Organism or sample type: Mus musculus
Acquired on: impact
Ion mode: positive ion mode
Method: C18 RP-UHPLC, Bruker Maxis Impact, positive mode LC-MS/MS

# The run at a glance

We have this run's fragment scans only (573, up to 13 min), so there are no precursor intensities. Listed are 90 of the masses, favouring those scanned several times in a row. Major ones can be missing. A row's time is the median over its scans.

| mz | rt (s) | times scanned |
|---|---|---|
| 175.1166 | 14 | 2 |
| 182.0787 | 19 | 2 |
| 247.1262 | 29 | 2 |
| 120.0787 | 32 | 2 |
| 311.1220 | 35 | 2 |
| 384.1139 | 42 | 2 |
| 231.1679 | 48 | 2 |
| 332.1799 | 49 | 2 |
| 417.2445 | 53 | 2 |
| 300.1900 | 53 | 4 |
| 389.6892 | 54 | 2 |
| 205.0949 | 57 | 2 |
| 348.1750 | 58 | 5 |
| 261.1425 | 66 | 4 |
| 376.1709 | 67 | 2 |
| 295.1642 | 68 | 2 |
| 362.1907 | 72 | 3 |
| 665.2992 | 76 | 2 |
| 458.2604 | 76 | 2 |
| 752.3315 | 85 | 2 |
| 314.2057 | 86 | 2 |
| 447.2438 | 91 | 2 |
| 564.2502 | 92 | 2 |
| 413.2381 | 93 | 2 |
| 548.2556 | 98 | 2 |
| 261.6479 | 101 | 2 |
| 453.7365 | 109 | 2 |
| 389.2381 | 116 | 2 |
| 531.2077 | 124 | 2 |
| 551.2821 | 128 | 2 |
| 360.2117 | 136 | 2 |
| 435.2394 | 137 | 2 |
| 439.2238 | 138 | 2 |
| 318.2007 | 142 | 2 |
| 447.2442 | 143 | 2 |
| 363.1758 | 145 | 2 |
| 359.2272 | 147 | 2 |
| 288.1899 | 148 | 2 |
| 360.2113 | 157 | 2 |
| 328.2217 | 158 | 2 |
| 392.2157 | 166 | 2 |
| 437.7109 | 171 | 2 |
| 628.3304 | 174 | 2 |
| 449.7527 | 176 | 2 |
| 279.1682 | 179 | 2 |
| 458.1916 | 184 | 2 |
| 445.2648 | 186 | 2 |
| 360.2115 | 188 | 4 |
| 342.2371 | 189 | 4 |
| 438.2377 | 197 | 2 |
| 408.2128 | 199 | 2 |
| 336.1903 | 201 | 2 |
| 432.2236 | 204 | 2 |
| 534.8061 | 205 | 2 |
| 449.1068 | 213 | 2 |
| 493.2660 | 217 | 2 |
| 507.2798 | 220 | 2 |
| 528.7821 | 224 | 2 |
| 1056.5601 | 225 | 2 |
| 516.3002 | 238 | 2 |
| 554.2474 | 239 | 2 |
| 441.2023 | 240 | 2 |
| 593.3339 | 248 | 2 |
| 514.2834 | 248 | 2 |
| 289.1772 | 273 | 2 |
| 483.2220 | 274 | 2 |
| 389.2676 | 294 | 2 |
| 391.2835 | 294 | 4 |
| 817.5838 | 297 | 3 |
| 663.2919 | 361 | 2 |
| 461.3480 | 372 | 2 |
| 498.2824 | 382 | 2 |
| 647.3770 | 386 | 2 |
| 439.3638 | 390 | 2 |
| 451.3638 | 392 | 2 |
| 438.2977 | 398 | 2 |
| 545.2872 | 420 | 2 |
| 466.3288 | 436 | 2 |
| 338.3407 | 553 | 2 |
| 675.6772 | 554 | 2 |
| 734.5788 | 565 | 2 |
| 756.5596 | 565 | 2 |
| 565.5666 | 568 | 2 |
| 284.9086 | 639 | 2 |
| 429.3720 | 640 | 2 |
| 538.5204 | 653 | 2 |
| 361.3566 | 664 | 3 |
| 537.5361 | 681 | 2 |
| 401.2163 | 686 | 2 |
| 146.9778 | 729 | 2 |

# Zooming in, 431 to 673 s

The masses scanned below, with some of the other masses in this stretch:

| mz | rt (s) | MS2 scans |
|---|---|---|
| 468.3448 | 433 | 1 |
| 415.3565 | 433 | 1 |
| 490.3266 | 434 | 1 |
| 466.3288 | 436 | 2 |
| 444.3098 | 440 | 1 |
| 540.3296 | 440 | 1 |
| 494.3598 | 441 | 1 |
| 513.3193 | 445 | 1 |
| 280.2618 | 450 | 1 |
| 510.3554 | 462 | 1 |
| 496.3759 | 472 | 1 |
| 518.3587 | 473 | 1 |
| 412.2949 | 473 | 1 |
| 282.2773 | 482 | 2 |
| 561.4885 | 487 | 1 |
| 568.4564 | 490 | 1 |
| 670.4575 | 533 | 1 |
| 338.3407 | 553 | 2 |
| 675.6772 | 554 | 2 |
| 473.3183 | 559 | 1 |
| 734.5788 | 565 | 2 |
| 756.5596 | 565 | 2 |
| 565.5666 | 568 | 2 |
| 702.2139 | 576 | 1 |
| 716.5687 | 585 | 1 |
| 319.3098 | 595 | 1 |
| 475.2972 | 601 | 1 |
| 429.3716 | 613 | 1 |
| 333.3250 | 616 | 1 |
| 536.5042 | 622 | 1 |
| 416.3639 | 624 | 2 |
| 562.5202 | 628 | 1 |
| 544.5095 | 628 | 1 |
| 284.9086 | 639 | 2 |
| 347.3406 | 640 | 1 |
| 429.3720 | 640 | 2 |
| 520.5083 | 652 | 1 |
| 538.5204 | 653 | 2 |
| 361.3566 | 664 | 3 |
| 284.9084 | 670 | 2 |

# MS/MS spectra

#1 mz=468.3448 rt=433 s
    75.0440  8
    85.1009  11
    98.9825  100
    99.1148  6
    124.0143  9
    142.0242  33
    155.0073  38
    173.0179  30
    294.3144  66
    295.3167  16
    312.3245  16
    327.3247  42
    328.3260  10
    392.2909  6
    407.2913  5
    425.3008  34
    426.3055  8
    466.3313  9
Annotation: Likely the lipid LPE O-18:0 (C23H50NO6P, [M+H]+). Confidence 0.82.
Assigned peaks:
- m/z 425.3008 C21H46O6P+ loss of C2H5N
- m/z 407.2913 C21H44O5P+ loss of C2H7NO
- m/z 392.2909 C20H43NO4P+ loss of C3H8O2
- m/z 327.3247 C21H43O2+
- m/z 312.3245 C20H42NO+
- m/z 294.3144 C20H40N+
- m/z 173.0179 C3H10O6P+
- m/z 155.0073 C3H8O5P+
- m/z 142.0242 C2H9NO4P+
- m/z 124.0143 C2H7NO3P+
- m/z 99.1148 C7H15+
- m/z 98.9825 H4O4P+
- m/z 85.1009 C6H13+
- m/z 75.0440 C3H7O2+

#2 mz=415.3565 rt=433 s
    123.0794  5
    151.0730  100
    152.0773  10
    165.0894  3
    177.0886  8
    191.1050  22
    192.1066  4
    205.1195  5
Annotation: Ion C28H47O2+, likely [M+H]+ of C28H46O2; structure open. Confidence 0.70.
Assigned peaks:
- m/z 205.1195 C13H17O2+
- m/z 191.1050 C12H15O2+
- m/z 177.0886 C11H13O2+
- m/z 151.0730 C9H11O2+
- m/z 123.0794 C8H11O+
Ranked candidates for C28H46O2 [M+H]+:
- 15% CC(C)=CCCC(C)CCCC(C)CCCC1(C)CCc2cc(O)c(C)c(C)c2O1
- 13% CC(C)=CCCC(C)CCCC(C)CCCC1(C)CCc2c(C)c(O)cc(C)c2O1
- 72% something else

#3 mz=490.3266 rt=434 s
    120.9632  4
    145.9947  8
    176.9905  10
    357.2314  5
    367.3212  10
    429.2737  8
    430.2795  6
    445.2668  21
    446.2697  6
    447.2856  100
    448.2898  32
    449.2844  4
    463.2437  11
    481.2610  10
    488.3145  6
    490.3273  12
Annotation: Comes out with scan 1, and together they fit one molecule, C23H50NO6P, as [M+H]+ there and [M+Na]+ here. The ion is then C23H50NNaO6P+.

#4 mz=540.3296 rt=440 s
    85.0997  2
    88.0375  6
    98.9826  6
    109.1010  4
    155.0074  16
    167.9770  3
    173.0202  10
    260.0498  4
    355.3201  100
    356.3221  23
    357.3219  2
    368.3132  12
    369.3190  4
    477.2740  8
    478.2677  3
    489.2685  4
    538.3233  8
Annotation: The ion is C25H51NO9P+.

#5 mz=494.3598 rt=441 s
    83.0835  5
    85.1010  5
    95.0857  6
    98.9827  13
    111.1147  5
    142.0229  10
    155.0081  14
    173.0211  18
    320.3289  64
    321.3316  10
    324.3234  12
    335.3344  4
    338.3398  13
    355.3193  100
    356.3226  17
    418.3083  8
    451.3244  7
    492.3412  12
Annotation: Candidate ion formulas, none certain: C25H53NO6P+, score 0.53. Top candidate: [M+H]+ of C25H52NO6P. Assuming C25H53NO6P+: fragments: 355.3193 C22H43O3+, 338.3398 C22H44NO+, 324.3234 C21H42NO+, 320.3289 C22H42N+, 155.0081 C3H8O5P+, 111.1147 C8H15+, 98.9827 H4O4P+, 95.0857 C7H11+, 85.1010 C6H13+, 83.0835 C6H11+.

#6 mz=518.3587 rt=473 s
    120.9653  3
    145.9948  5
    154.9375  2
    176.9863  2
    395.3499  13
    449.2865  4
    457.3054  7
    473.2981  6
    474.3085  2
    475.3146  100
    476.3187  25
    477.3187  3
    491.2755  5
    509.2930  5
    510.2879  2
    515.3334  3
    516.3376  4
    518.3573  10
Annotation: Likely the lipid LPE O-20:0 (C25H54NO6P, [M+Na]+). Confidence 0.75.
Assigned peaks:
- m/z 518.3573 C25H54NNaO6P+ (precursor)
- m/z 475.3146 C23H49NaO6P+ loss of C2H5N
- m/z 473.2981 C23H47NaO6P+ loss of C2H7N
- m/z 145.9948 C2H6NNaO3P+

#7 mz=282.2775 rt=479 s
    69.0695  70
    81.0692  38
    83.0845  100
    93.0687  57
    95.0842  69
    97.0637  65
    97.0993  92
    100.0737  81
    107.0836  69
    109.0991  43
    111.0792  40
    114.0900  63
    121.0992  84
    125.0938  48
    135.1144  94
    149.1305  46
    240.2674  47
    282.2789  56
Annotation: Tentatively the lipid FA 18:1 amide (C18H35NO, [M+H]+). Confidence 0.51.
Assigned peaks:
- m/z 282.2789 C18H36NO+ (precursor)
- m/z 240.2674 C16H34N+ loss of C2H2O
- m/z 149.1305 C11H17+
- m/z 135.1144 C10H15+
- m/z 125.0938 C8H13O+
- m/z 121.0992 C9H13+
- m/z 114.0900 C6H12NO+
- m/z 111.0792 C7H11O+
- m/z 109.0991 C8H13+
- m/z 107.0836 C8H11+
- m/z 100.0737 C5H10NO+
- m/z 97.0993 C7H13+
- m/z 97.0637 C6H9O+
- m/z 95.0842 C7H11+
- m/z 93.0687 C7H9+
- m/z 83.0845 C6H11+
- m/z 81.0692 C6H9+
- m/z 69.0695 C5H9+

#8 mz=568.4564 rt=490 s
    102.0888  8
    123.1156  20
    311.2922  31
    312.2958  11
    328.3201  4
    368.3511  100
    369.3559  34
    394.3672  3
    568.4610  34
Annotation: Ion C33H62NO6+, likely [M+H]+ of C33H61NO6; structure open. Confidence 0.85.
Assigned peaks:
- m/z 368.3511 C23H46NO2+
- m/z 311.2922 C20H39O2+
- m/z 123.1156 C9H15+
- m/z 102.0888 C5H12NO+
Ranked candidates for C33H61NO6 [M+H]+:
- 21% CCCCCCCCCCCCCCCCCC(=O)OCCN1C(C)(C)CC(OC(=O)CCC(=O)O)CC1(C)C (in silico)
- 79% something else

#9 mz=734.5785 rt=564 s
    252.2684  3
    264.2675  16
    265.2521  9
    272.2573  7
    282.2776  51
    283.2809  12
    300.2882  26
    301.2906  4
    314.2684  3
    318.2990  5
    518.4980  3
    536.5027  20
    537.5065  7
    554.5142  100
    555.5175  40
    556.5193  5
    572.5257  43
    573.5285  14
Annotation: The ion is C40H80NO10+.

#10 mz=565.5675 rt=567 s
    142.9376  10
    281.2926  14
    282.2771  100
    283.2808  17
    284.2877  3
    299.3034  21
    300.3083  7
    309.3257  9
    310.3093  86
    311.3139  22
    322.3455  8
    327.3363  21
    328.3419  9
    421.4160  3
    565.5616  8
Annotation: Likely N-[2-(hexadecanoylamino)ethyl]octadecanamide, CCCCCCCCCCCCCCCCCC(=O)NCCNC(=O)CCCCCCCCCCCCCCC or a close isomer (C36H72N2O2, [M+H]+). Confidence 0.73.
Assigned peaks:
- m/z 565.5616 C36H73N2O2+ (precursor)
- m/z 327.3363 C20H43N2O+
- m/z 322.3455 C22H44N+
- m/z 310.3093 C20H40NO+
- m/z 309.3257 C20H41N2+
- m/z 299.3034 C18H39N2O+
- m/z 282.2771 C18H36NO+
- m/z 281.2926 C18H37N2+

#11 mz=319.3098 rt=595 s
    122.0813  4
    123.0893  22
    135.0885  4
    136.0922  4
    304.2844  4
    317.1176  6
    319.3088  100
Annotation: Likely N,N-dimethyl-1-tetradecylpyridin-1-ium-4-amine, CCCCCCCCCCCCCC[n+]1ccc(N(C)C)cc1 or a close isomer (C21H39N2, [M]+). Confidence 0.71.
Assigned peaks:
- m/z 319.3088 C21H39N2+ (precursor)
- m/z 123.0893 C7H11N2+

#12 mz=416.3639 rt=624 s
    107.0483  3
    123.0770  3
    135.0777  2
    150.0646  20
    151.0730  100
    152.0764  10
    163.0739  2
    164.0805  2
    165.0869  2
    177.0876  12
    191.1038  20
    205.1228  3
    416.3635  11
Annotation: Candidate ion formulas, none certain: C26H46N3O+, score 0.44.

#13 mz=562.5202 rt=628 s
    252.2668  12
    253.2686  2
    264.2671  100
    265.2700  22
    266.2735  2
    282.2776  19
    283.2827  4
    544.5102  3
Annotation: Lipid: Cer 18:1;O2/18:2 (C36H67NO3, [M+H]+).
Assigned peaks:
- m/z 282.2776 C18H36NO+
- m/z 264.2671 C18H34N+
- m/z 252.2668 C17H34N+

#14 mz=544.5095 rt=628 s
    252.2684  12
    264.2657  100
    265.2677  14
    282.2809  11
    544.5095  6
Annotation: Comes out with scan 13, and the two masses fit one molecule, C36H67NO3, as [M+H]+ there and [M+H-H2O]+ here. Tentatively the lipid Cer 36:3;O2 (C36H67NO3, [M+H-H2O]+). This ion alone may not settle the call. Confidence 0.55.
Assigned peaks:
- m/z 264.2657 C18H34N+

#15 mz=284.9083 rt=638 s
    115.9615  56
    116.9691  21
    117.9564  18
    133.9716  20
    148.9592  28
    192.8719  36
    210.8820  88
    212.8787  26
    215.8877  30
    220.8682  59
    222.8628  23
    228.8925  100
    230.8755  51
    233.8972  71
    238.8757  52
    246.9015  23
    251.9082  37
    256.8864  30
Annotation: Likely inorganic or metal-containing ion. Confidence 0.80.

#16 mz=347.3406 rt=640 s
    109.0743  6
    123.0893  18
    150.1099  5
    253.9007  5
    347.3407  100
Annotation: Best ion formula, uncertain: C23H43N2+. Confidence 0.72.
Assigned peaks:
- m/z 347.3407 C23H43N2+ (precursor)
- m/z 123.0893 C7H11N2+
- m/z 109.0743 C6H9N2+

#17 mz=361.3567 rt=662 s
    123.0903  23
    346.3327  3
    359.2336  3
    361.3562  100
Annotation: Best ion formula, uncertain: C24H45N2+. Confidence 0.51.
Assigned peaks:
- m/z 361.3562 C24H45N2+ (precursor)
- m/z 123.0903 C7H11N2+

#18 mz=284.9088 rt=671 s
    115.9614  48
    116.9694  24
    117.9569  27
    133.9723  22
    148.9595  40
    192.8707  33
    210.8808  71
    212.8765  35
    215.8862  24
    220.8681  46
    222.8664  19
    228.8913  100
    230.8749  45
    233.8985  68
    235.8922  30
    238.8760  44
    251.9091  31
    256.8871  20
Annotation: Likely inorganic or metal-containing ion. Confidence 0.80.

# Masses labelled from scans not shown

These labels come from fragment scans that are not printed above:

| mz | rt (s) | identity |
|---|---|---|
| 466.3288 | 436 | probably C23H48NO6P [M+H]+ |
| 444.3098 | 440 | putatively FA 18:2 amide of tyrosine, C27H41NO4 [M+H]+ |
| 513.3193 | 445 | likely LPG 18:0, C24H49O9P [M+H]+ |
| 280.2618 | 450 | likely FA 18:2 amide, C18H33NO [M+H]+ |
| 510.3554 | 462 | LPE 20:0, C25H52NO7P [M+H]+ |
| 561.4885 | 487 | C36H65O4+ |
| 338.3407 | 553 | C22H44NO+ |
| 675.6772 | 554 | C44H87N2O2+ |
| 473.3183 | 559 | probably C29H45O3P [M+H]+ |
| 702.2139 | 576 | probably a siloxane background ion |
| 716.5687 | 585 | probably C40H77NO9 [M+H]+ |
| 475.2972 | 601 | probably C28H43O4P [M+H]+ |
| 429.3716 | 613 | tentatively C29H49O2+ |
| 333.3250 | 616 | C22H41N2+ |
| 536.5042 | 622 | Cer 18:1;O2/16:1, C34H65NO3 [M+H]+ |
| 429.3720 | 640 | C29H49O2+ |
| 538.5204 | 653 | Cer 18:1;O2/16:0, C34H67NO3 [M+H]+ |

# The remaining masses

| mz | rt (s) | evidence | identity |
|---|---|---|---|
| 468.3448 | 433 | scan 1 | likely LPE O-18:0, C23H50NO6P [M+H]+ |
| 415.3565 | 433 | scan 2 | probably C28H46O2 [M+H]+ |
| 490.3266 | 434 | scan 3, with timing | probably [M+Na]+ of the molecule that gives 468.3448 (likely LPE O-18:0) |
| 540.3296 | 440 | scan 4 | probably C25H51NO9P+ |
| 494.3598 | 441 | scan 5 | not assigned |
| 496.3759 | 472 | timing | probably [M+H]+ of the molecule that gives 518.3587 (likely LPE O-20:0) |
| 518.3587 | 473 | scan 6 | likely LPE O-20:0, C25H54NO6P [M+Na]+ |
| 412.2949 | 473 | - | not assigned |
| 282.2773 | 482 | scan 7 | tentatively FA 18:1 amide, C18H35NO [M+H]+, usually a lab contaminant |
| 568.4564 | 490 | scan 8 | probably C33H61NO6 [M+H]+ |
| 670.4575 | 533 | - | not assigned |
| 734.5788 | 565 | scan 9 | probably C40H80NO10+ |
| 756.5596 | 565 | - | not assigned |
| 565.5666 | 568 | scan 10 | likely N-[2-(hexadecanoylamino)ethyl]octadecanamide or an isomer, C36H72N2O2 [M+H]+, usually a lab contaminant |
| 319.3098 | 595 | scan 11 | likely N,N-dimethyl-1-tetradecylpyridin-1-ium-4-amine or an isomer, C21H39N2 [M]+, usually a lab contaminant |
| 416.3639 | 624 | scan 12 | not assigned |
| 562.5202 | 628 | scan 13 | Cer 18:1;O2/18:2, C36H67NO3 [M+H]+ |
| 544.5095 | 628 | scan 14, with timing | probably [M+H-H2O]+ of the molecule that gives 562.5202 (Cer 18:1;O2/18:2) |
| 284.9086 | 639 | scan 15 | probably an inorganic or metal-containing ion |
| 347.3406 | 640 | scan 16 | tentatively C23H43N2+ |
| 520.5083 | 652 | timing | probably [M+H-H2O]+ of the molecule that gives 538.5204 (Cer 18:1;O2/16:0) |
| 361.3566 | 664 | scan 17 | tentatively C24H45N2+ |
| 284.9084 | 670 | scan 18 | probably an inorganic or metal-containing ion |

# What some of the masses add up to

- At 433 s, 2 masses probably come from one molecule, likely LPE O-18:0 (C23H50NO6P): 468.3448 [M+H]+ and 490.3266 [M+Na]+.
- At 473 s, 2 masses probably come from one molecule, likely LPE O-20:0 (C25H54NO6P): 518.3587 [M+Na]+ and 496.3759 [M+H]+.
- At 628 s, 2 masses probably come from one molecule, Cer 18:1;O2/18:2 (C36H67NO3): 562.5202 [M+H]+ and 544.5095 [M+H-H2O]+.
- At 653 s, 2 masses probably come from one molecule, Cer 18:1;O2/16:0 (C34H67NO3): 538.5204 [M+H]+ and 520.5083 [M+H-H2O]+.